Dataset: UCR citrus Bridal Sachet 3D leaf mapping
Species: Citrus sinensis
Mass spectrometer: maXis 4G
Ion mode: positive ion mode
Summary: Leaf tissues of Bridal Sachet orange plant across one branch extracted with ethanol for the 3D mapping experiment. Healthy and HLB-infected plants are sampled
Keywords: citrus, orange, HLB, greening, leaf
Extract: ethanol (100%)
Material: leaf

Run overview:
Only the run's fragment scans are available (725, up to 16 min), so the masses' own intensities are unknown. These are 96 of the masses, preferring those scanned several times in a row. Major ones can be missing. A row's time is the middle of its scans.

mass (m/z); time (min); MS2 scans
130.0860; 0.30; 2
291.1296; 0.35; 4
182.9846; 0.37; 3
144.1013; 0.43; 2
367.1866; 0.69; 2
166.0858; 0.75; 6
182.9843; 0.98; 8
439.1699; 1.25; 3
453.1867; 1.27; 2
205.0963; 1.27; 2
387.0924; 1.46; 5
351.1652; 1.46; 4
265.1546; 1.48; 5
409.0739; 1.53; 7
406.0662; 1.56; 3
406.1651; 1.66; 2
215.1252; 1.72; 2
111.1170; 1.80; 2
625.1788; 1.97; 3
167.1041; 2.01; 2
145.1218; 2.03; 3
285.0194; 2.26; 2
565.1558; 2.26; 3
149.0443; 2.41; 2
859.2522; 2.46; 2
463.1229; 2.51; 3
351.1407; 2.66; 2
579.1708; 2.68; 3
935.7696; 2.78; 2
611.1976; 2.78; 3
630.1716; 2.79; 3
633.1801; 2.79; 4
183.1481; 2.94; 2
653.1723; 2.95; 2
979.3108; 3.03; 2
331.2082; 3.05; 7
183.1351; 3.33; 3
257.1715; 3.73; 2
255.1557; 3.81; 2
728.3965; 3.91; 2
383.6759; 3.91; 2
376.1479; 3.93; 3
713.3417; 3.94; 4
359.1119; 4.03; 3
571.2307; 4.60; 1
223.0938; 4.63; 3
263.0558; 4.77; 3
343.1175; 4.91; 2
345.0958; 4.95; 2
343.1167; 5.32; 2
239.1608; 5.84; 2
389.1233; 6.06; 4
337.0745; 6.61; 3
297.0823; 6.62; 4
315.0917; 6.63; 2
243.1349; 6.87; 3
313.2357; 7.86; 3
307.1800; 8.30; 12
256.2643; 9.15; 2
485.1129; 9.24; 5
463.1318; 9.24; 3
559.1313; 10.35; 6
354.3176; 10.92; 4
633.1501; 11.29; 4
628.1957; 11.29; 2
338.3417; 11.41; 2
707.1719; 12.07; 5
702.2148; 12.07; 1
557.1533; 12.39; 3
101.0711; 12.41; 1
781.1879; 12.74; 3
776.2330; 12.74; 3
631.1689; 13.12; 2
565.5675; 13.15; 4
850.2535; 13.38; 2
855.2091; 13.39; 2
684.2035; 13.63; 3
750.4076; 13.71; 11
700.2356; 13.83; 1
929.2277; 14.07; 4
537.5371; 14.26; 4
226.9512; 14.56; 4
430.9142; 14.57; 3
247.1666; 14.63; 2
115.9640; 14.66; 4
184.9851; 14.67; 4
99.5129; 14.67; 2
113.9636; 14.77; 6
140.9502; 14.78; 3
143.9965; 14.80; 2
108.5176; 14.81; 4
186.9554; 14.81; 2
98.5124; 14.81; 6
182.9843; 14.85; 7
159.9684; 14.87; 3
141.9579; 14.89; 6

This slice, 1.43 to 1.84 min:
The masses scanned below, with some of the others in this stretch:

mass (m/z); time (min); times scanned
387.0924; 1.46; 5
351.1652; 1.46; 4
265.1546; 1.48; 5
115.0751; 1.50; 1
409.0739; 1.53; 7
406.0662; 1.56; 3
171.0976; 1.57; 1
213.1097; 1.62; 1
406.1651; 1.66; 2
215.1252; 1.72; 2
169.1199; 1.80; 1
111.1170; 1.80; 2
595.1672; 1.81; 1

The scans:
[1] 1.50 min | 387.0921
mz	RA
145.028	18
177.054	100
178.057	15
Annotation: Tentatively O-Feruloylgalactaric acid, COc1cc(C=CC(=O)OC(C(=O)O)C(O)C(O)C(O)C(=O)O)ccc1O (C16H18O11, [M+H]+).
Structure candidates for C16H18O11 [M+H]+, most likely first: O-Feruloylgalactaric acid, COc1cc(C=CC(=O)OC(C(=O)O)C(O)C(O)C(O)C(=O)O)ccc1O (50%) | something else (50%)
Assigned peaks: 177.054 C10H9O3+ | 145.028 C9H5O2+

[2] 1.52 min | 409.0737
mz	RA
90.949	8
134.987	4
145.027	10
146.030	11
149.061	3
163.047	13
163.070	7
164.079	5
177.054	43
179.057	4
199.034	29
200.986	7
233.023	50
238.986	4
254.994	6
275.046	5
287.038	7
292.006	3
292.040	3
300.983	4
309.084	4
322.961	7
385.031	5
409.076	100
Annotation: Elutes with scan 1, and together they fit one molecule, C16H18O11, as [M+H]+ there and [M+Na]+ here. Tentatively O-Feruloylgalactaric acid, COc1cc(C=CC(=O)OC(C(=O)O)C(O)C(O)C(O)C(=O)O)ccc1O (C16H18O11, [M+Na]+).
Structure candidates for C16H18O11 [M+Na]+, most likely first: O-Feruloylgalactaric acid, COc1cc(C=CC(=O)OC(C(=O)O)C(O)C(O)C(O)C(=O)O)ccc1O (64%) | something else (36%)
Assigned peaks: 409.076 precursor | 199.034 C10H8NaO3+ | 177.054 C10H9O3+ | 149.061 C9H9O2+

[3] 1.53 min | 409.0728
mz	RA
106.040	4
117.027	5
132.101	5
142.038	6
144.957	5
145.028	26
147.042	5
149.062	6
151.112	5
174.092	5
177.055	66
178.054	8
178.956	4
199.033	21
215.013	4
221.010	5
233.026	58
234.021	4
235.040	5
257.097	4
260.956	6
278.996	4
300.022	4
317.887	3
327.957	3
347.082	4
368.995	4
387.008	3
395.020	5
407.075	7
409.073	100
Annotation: Comes out with scan 1, and the two masses fit one molecule, C16H18O11, as [M+H]+ there and [M+Na]+ here. [M+Na]+ of C16H18O11, probably O-Feruloylgalactaric acid, COc1cc(C=CC(=O)OC(C(=O)O)C(O)C(O)C(O)C(=O)O)ccc1O. Class: Organooxygen compounds.
Structure candidates for C16H18O11 [M+Na]+, most likely first: O-Feruloylgalactaric acid, COc1cc(C=CC(=O)OC(C(=O)O)C(O)C(O)C(O)C(=O)O)ccc1O (81%) | something else (19%)
Assigned peaks: 409.073 precursor | 177.055 C10H9O3+ feruloyl acylium | 151.112 C10H15O+ | 145.028 C9H5O2+

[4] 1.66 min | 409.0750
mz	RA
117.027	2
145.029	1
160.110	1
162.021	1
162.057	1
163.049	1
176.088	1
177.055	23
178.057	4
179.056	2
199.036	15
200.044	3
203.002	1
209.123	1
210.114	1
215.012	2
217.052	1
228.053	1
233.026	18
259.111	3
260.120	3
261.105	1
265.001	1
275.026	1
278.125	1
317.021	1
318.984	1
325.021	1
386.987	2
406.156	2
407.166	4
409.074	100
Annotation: Elutes with scan 1, and the two masses fit one molecule, C16H18O11, as [M+H]+ there and [M+Na]+ here. [M+Na]+ of C16H18O11, probably O-Feruloylgalactaric acid, COc1cc(C=CC(=O)OC(C(=O)O)C(O)C(O)C(O)C(=O)O)ccc1O.
Structure candidates for C16H18O11 [M+Na]+, most likely first: O-Feruloylgalactaric acid, COc1cc(C=CC(=O)OC(C(=O)O)C(O)C(O)C(O)C(=O)O)ccc1O (79%) | something else (21%)
Assigned peaks: 409.074 precursor | 325.021 C13H9O10+ | 199.036 C10H8NaO3+ | 179.056 C6H11O6+ | 177.055 C10H9O3+ feruloyl acylium | 145.029 C9H5O2+

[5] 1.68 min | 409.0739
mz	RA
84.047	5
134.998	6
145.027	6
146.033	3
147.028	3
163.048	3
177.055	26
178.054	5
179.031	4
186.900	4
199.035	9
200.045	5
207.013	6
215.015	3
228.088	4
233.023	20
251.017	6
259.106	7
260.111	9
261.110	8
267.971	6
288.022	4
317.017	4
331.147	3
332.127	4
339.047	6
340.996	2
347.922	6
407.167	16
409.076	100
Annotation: Appears at about the same time as scan 1, and the two masses fit one molecule, C16H18O11, as [M+H]+ there and [M+Na]+ here. That would make the ion C16H18NaO11+.
Structure candidates for C16H18O11 [M+Na]+, most likely first: O-Feruloylgalactaric acid, COc1cc(C=CC(=O)OC(C(=O)O)C(O)C(O)C(O)C(=O)O)ccc1O (22%) | something else (78%)
Assigned peaks: 409.076 precursor | 215.015 C6H8NaO7+ | 207.013 C6H7O8+ | 199.035 C10H8NaO3+ | 179.031 C7H8NaO4+ | 177.055 C10H9O3+ | 147.028 C5H7O5+

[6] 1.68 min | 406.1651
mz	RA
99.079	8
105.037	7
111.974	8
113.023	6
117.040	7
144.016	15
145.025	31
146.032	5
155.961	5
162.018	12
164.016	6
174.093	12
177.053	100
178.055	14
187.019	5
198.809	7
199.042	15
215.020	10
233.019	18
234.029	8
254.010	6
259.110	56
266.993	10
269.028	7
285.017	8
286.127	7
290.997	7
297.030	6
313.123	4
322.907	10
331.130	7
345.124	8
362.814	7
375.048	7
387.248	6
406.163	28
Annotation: Tentative composition C24H24NO5+. A better scan would help confirm this.
Assigned peaks: 406.163 precursor | 331.130 C22H19O3+ | 313.123 C22H17O2+ | 259.110 C19H15O+ | 177.053 C10H9O3+ | 113.023 C5H5O3+ | 99.079 C6H11O+

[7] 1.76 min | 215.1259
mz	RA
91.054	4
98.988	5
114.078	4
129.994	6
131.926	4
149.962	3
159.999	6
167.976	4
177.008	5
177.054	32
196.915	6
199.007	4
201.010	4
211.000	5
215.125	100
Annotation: Tentative composition C9H20NaO4+. Another ion of the same compound would help confirm this.

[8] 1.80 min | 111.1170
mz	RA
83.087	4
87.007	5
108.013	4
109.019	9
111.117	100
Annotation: Tentative composition C8H15+.

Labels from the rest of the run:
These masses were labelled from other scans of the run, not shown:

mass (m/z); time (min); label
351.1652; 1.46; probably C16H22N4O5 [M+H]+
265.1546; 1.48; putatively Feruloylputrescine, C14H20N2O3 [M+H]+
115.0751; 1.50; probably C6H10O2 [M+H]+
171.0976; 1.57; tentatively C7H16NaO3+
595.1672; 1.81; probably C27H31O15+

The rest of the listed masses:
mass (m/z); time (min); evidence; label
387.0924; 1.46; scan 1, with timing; probably [M+H]+ of the molecule that gives 409.0739 (likely O-Feruloylgalactaric acid)
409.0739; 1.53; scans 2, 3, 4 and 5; likely O-Feruloylgalactaric acid, C16H18O11 [M+Na]+
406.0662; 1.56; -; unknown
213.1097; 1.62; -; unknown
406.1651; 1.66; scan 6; tentatively C24H24NO5+
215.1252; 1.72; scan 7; tentatively C9H20NaO4+
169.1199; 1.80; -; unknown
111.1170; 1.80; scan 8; tentatively C8H15+

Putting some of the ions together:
- At 1.53 min, 2 masses probably come from one molecule, likely O-Feruloylgalactaric acid (C16H18O11): 409.0739 [M+Na]+ and 387.0924 [M+H]+.